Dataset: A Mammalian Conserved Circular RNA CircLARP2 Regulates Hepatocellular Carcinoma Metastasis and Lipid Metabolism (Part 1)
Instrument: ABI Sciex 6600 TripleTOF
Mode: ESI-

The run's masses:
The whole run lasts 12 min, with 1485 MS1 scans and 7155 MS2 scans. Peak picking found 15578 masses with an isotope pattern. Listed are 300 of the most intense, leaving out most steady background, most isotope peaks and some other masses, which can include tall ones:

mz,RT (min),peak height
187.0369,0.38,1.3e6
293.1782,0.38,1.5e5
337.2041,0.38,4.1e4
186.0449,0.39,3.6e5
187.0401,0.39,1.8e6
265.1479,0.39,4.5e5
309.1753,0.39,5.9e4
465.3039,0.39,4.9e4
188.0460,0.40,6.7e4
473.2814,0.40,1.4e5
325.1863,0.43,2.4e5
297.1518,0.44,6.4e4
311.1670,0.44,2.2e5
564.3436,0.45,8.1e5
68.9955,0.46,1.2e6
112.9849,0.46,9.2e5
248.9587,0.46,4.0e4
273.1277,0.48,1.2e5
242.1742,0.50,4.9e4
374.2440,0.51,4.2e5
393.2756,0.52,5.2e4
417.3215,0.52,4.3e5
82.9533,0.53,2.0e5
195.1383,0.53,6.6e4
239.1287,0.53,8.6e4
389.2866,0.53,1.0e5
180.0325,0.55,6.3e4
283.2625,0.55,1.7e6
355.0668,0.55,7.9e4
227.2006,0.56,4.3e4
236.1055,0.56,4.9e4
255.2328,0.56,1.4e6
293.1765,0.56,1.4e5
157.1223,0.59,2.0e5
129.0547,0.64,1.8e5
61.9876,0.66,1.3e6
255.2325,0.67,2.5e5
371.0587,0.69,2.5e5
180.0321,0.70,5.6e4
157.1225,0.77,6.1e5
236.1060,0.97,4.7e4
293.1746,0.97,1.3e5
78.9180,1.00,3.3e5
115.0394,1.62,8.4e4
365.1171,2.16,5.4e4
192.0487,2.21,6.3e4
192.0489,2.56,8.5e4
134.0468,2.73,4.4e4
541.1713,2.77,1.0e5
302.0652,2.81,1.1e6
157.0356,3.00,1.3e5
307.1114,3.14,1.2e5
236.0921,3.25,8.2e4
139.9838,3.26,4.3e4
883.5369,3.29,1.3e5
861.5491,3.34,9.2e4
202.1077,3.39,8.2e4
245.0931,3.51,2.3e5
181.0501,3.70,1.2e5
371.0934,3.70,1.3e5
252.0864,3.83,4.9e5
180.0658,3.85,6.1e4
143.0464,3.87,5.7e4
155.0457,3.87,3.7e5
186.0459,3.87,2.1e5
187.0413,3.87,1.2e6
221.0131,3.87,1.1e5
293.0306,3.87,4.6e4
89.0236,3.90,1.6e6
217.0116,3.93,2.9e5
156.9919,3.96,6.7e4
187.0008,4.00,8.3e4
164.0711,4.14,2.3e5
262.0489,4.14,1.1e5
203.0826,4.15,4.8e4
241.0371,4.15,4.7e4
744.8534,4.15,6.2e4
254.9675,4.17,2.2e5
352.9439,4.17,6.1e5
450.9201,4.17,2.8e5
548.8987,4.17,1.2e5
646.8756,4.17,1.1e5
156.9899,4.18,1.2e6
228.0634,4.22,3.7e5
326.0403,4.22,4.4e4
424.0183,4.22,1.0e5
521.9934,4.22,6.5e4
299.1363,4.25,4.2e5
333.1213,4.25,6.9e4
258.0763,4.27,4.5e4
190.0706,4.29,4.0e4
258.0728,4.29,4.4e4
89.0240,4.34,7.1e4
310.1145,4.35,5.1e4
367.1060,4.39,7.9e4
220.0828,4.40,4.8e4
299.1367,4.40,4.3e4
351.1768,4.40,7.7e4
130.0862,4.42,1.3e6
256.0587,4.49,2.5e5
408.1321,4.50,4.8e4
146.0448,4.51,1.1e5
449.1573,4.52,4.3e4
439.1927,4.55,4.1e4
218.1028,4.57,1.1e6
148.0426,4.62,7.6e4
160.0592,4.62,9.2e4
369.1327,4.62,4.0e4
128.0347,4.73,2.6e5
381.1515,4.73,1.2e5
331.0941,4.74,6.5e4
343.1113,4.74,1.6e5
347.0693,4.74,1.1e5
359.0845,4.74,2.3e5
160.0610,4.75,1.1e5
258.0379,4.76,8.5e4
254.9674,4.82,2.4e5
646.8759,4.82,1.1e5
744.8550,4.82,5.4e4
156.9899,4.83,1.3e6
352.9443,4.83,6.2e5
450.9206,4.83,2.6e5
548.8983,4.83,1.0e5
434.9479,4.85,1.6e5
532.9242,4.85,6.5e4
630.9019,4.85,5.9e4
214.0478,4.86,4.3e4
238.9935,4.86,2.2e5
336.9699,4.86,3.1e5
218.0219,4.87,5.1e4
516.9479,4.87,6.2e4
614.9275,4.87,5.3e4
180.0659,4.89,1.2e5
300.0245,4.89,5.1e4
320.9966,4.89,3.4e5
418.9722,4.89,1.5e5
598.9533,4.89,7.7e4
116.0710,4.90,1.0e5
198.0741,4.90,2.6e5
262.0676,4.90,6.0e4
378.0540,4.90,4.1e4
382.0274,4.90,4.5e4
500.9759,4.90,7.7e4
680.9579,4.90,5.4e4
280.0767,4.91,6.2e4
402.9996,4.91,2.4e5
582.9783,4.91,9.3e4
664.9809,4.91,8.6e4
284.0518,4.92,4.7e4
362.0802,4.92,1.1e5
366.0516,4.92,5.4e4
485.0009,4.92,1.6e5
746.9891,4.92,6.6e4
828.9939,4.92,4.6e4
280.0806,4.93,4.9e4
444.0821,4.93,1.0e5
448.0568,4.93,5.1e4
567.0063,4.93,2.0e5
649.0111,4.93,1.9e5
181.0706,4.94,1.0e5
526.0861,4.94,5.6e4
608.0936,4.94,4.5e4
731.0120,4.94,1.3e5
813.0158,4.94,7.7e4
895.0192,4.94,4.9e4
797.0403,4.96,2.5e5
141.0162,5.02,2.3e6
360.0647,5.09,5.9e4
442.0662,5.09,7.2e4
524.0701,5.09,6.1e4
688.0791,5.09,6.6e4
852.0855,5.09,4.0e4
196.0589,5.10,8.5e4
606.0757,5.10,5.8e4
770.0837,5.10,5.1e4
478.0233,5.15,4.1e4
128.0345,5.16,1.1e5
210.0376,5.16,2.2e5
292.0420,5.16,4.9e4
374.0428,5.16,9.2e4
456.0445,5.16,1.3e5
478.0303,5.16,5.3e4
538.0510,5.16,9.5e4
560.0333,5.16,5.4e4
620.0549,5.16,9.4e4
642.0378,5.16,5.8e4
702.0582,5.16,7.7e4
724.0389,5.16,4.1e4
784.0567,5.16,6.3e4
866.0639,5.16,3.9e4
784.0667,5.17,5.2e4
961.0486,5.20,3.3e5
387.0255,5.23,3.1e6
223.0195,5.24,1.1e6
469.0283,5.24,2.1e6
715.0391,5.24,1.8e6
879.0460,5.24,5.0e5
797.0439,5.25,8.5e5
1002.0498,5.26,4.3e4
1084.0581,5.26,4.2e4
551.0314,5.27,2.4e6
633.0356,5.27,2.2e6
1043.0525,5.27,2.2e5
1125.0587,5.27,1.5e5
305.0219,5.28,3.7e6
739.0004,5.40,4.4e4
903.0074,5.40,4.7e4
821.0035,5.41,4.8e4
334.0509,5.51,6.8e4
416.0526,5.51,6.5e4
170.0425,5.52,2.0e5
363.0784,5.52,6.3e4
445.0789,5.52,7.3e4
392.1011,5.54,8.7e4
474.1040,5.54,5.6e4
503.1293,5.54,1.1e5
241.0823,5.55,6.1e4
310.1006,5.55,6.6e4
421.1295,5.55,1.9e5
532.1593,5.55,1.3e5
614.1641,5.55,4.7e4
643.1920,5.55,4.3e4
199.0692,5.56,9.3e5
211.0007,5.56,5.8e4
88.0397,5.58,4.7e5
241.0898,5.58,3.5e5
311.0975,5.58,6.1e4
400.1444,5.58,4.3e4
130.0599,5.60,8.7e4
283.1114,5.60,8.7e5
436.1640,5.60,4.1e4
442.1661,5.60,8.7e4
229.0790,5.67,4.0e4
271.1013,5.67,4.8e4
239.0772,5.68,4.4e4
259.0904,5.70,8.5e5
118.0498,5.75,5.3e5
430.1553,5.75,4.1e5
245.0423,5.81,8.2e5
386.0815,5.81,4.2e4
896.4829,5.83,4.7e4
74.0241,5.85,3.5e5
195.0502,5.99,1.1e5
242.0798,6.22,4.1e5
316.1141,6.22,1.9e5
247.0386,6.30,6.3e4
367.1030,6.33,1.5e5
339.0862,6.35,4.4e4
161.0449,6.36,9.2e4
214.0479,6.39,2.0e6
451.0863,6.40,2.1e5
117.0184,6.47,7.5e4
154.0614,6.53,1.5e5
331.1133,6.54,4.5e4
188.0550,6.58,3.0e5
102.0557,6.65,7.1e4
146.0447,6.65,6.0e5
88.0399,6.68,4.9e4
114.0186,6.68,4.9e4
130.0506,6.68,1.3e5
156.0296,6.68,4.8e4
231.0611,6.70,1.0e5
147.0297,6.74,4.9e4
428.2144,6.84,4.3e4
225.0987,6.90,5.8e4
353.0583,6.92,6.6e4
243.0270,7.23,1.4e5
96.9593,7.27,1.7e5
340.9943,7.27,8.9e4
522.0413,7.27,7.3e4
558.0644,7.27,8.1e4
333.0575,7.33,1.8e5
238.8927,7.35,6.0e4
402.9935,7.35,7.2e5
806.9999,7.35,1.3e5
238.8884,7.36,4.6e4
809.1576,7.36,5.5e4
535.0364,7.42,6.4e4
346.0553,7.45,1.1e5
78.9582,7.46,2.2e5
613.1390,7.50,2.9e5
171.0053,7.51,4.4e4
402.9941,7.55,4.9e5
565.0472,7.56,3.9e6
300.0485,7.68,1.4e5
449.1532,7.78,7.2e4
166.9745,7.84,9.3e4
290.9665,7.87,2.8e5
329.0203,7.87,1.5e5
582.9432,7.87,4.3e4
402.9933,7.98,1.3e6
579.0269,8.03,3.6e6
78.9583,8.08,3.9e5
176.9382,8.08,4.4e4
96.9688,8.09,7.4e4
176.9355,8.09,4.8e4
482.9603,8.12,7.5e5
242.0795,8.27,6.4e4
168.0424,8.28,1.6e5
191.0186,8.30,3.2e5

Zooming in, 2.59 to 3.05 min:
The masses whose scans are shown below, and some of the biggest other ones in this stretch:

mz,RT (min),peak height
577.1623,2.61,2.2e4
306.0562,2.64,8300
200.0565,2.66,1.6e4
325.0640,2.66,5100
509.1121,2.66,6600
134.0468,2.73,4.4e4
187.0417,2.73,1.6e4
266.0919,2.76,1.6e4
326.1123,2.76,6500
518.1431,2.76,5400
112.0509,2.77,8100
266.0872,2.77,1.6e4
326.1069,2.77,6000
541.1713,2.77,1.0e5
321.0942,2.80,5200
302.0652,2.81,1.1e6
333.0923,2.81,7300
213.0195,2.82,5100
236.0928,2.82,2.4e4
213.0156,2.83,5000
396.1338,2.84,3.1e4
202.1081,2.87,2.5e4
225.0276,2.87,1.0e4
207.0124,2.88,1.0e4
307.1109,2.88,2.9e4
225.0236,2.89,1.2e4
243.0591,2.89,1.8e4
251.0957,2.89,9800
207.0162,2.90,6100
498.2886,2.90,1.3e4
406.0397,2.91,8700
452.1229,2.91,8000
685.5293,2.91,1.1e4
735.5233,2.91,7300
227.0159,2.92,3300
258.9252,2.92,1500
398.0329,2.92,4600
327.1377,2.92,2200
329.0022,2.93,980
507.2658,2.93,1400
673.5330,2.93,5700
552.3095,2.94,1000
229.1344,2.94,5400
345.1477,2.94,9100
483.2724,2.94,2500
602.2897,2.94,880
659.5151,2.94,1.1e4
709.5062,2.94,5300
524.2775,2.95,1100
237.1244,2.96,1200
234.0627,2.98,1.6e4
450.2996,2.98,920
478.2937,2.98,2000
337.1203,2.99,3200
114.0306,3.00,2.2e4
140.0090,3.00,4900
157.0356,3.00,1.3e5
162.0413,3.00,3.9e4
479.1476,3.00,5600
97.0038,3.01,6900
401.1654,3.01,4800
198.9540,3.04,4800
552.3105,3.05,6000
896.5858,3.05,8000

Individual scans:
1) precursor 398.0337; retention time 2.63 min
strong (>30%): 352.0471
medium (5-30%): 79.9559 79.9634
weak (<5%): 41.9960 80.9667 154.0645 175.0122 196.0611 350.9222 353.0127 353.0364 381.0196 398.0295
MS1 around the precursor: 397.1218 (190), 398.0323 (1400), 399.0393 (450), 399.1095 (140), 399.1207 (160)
No formula scored well. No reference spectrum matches.

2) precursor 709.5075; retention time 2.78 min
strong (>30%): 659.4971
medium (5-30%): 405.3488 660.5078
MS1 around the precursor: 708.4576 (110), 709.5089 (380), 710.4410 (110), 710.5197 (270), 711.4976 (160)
Best ion formula, uncertain: C37H75ClN2O6P-. Another ion of the same compound would help confirm this.

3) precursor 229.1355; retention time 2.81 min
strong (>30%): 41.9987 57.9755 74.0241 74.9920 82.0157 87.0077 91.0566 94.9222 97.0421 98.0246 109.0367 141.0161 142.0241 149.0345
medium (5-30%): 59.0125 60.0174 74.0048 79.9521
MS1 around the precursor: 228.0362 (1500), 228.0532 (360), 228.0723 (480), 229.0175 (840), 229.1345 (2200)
No formula scored well. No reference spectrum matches.

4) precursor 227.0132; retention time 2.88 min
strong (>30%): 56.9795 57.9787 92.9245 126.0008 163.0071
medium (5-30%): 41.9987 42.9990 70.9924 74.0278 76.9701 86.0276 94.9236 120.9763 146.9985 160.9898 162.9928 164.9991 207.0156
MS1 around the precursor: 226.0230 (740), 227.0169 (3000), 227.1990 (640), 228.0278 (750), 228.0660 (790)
Best ion formula, uncertain: C8H7N2O4S-.

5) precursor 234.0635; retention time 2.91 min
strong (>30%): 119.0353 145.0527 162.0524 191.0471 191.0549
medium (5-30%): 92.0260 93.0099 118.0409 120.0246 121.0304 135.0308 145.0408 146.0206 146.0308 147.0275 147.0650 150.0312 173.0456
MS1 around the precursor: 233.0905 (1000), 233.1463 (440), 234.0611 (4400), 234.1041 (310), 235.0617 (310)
Ion formula C9H8N5O3-; adduct and structure open. This scan alone may not settle the call.

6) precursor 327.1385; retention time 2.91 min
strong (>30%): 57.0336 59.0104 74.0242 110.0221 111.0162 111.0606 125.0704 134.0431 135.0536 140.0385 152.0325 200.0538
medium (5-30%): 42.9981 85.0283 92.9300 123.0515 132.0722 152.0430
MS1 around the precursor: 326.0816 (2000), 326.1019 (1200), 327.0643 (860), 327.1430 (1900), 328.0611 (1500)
Small ions: 74.0242 C2H4NO2-, 57.0336 C3H5O-. Often a marker: 74.0242 (glycinate); isomers are possible. No formula scored well. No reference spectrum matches.

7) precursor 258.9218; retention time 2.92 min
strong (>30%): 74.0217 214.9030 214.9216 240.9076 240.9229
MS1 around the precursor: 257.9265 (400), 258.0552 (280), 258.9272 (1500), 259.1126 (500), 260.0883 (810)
Reads as inorganic or metal-containing ion. Confidence 0.65.

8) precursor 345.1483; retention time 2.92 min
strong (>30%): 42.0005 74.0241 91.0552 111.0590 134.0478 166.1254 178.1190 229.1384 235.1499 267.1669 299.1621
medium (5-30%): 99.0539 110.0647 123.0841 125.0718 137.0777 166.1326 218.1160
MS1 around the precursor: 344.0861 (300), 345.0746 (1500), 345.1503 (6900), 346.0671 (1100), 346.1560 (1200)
Small ions: 91.0552 C7H7-, 74.0241 C2H4NO2-. Often a marker: 74.0241 (glycinate); isomers are possible. No formula scored well. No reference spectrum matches.

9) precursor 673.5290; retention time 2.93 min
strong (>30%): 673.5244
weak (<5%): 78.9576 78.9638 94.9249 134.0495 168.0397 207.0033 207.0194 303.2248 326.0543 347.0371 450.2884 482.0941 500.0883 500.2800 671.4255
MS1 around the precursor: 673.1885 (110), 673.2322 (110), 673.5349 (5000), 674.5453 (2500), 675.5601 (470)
Tentatively the lipid SM 32:1;O2 (C37H75N2O6P, [M-H]-).

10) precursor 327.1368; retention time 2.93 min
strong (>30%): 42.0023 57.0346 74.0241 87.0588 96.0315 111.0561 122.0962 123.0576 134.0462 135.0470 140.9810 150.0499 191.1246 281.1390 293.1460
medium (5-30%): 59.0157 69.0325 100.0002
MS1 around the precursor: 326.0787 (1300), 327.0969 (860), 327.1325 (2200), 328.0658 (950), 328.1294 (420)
Small ions: 111.0561 C5H7N2O-, 74.0241 C2H4NO2-, 57.0346 C3H5O-. Often a marker: 74.0241 (glycinate); isomers are possible. No formula scored well. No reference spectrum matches.

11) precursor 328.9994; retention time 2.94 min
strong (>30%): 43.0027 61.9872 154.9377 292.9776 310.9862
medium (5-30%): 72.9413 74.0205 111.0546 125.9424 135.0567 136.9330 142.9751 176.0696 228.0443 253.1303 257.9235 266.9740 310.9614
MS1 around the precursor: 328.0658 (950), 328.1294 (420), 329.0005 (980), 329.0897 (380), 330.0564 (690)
Reads as inorganic or metal-containing ion. Confidence 0.65. The spectrum may be mixed.

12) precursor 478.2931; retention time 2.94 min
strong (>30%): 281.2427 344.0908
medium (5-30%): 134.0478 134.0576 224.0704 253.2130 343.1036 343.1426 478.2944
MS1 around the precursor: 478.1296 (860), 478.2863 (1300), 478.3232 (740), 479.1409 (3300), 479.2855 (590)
Best ion formula, uncertain: C23H45NO7P-. Some main peaks are unassigned, so the spectrum may be mixed.

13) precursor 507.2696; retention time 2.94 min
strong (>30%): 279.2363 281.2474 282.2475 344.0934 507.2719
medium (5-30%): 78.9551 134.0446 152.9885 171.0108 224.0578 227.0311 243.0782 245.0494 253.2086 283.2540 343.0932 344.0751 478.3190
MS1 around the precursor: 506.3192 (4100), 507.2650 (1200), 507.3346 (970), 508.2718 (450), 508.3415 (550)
Best ion formula, uncertain: C24H44O9P-.

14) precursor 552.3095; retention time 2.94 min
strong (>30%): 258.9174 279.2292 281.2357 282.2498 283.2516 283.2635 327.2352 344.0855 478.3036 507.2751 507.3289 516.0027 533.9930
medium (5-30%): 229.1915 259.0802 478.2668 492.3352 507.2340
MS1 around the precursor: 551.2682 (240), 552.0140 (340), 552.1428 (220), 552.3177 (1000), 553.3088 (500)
Best ion formula, uncertain: C29H47NO7P-. This scan alone may not settle the call.

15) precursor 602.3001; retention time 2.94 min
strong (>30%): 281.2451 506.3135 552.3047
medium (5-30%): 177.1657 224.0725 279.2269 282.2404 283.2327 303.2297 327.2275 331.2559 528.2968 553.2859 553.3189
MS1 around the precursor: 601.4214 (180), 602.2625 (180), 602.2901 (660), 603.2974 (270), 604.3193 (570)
Best ion formula, uncertain: C30H50ClNO7P-. This scan alone may not settle the call.

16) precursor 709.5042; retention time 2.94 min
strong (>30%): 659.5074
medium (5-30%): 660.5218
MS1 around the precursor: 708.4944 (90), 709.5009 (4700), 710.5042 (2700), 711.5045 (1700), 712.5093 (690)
Appears at about the same time as scan 9, and together they fit one molecule, C37H75N2O6P, as [M-H]- there and [M+Cl]- here. That would make the ion C37H75ClN2O6P-.

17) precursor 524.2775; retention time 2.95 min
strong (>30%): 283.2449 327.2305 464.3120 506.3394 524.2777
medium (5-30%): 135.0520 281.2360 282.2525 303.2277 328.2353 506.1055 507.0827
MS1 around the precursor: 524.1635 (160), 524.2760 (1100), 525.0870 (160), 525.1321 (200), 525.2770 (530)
Best ion formula, uncertain: C27H43NO7P-. This scan alone may not settle the call.

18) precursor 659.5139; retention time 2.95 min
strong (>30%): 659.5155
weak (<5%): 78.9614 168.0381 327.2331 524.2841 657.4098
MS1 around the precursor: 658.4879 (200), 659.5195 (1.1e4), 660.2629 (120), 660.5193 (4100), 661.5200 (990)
Ion formula C36H72N2O6P-; adduct and structure open.

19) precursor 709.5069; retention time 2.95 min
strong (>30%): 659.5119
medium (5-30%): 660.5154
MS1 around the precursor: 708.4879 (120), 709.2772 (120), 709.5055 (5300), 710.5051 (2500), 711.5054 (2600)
Appears at about the same time as scan 9, and the two masses fit one molecule, C37H75N2O6P, as [M-H]- there and [M+Cl]- here. The ion is then C37H75ClN2O6P-.

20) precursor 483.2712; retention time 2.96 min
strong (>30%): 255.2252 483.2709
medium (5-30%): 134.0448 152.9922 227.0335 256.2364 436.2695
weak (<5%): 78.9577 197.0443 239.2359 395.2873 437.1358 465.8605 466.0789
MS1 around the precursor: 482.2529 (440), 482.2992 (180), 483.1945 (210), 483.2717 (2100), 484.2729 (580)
Probably LPG 16:0, C22H45O9P, as [M-H]-. Confidence 0.85.
Annotated peaks: 197.0443 C9H9O5-; 239.2359 C16H31O-; 483.2709 C22H44O9P- precursor

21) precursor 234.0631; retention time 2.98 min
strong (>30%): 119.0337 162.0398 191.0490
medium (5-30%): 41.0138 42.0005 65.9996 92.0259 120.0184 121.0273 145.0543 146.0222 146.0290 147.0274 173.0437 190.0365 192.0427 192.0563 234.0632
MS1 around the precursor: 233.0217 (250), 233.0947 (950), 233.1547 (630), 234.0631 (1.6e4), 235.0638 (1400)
Ion formula C9H8N5O3-; adduct and structure open. Some main peaks are unassigned, so the spectrum may be mixed.

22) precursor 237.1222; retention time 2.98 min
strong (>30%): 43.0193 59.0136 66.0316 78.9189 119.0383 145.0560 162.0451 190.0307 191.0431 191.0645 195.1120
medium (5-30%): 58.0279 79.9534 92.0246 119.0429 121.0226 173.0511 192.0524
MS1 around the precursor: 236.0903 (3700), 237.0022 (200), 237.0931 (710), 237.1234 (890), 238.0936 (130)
Neutral losses: C2H2O to 195.1120. Small ions: 59.0136 C2H3O2-, 43.0193 C2H3O-. No formula scored well. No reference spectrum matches. The spectrum may be mixed.

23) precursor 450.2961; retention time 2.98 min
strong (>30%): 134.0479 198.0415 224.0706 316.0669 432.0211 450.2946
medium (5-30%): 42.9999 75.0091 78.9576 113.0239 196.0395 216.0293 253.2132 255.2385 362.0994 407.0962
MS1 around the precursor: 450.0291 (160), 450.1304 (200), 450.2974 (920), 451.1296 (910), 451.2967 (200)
Small ions: 113.0239 C5H5O3-, 75.0091 C2H3O3-. Often a marker: 113.0239 (hexuronic acid or hexose fragment); isomers are possible. Tentative formulas, best first: C24H40N3O5-, score 0.17. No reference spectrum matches.

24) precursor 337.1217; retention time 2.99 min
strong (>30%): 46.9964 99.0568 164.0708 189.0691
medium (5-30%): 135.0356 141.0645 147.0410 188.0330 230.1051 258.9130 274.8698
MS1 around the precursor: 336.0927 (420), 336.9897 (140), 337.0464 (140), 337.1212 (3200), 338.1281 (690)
Ion C16H21N2O4S-, likely [M-H]- of C16H22N2O4S; structure open. This scan alone may not settle the call. Confidence 0.71.
Candidates for C16H22N2O4S [M-H]-, with the chance of each: N-acetyl-methionyl-phenylalanine, CSCCC(NC(C)=O)C(=O)NC(Cc1ccccc1)C(=O)O, p=0.27; CSCCCC(NC=O)C(=O)NC(Cc1ccccc1)C(=O)O (in silico), p=0.03; not listed, p=0.70
Annotated peaks: 46.9964 CH3S-; 99.0568 C4H7N2O-; 147.0410 C4H7N2O4- loss of C12H14S; 164.0708 C9H10NO2- loss of C7H11NO2S; 189.0691 C7H13N2O2S- loss of C9H8O2; 230.1051 C13H14N2O2-•

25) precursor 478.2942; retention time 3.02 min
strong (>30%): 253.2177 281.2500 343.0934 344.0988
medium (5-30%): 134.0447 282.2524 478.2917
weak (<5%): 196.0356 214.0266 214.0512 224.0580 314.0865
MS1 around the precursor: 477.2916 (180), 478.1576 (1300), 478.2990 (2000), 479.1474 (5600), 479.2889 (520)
Ion formula C23H45NO7P-; adduct and structure open. This scan alone may not settle the call. Some main peaks are unassigned, so the spectrum may be mixed.

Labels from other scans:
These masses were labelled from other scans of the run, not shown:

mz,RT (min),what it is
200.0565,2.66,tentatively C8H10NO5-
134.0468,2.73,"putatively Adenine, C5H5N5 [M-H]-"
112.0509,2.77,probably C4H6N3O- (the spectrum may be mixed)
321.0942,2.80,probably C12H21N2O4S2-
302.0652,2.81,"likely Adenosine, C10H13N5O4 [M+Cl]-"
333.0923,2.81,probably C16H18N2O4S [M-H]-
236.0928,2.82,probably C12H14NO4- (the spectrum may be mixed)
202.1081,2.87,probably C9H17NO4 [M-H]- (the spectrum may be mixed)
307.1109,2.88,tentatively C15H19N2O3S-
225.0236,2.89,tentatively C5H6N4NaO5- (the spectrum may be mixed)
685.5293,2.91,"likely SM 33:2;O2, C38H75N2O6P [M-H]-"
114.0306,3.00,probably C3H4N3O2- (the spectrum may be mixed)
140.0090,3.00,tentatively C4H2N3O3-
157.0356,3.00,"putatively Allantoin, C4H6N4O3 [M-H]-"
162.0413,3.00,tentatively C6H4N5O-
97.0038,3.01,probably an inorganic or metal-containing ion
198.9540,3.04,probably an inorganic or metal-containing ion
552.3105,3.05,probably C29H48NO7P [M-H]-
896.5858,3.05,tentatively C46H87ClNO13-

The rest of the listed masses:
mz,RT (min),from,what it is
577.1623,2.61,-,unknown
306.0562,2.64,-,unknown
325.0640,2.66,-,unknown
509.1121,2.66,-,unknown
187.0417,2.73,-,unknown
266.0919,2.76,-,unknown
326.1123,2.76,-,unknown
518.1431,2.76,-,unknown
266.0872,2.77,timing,probably [M-H]- of the molecule that gives 302.0652 (likely Adenosine)
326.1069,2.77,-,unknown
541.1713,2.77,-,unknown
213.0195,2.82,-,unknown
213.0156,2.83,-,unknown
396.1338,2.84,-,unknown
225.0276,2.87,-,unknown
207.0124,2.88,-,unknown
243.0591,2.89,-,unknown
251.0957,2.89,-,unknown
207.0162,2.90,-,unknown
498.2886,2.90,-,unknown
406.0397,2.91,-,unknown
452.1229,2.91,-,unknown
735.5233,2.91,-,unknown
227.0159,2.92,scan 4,tentatively C8H7N2O4S-
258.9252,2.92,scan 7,probably an inorganic or metal-containing ion
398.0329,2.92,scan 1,unknown
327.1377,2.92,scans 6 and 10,unknown
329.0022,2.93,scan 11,probably an inorganic or metal-containing ion
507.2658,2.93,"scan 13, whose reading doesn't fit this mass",unknown
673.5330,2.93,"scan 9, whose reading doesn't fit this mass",unknown
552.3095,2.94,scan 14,tentatively C29H47NO7P-
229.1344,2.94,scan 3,unknown
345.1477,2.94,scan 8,unknown
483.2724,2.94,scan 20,"likely LPG 16:0, C22H45O9P [M-H]-"
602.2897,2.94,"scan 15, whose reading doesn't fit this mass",unknown
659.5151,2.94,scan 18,probably C36H72N2O6P-
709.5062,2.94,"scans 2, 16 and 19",tentatively C37H75ClN2O6P-
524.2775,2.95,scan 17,tentatively C27H43NO7P-
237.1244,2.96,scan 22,unknown
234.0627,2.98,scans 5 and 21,probably C9H8N5O3-
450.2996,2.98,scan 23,unknown
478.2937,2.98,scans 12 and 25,tentatively C23H45NO7P- (the spectrum may be mixed)
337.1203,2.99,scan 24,probably C16H22N2O4S [M-H]-
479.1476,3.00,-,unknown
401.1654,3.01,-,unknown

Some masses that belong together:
- At 2.81 min, 2 masses probably come from one molecule, likely Adenosine (C10H13N5O4): 302.0652 [M+Cl]- and 266.0872 [M-H]-.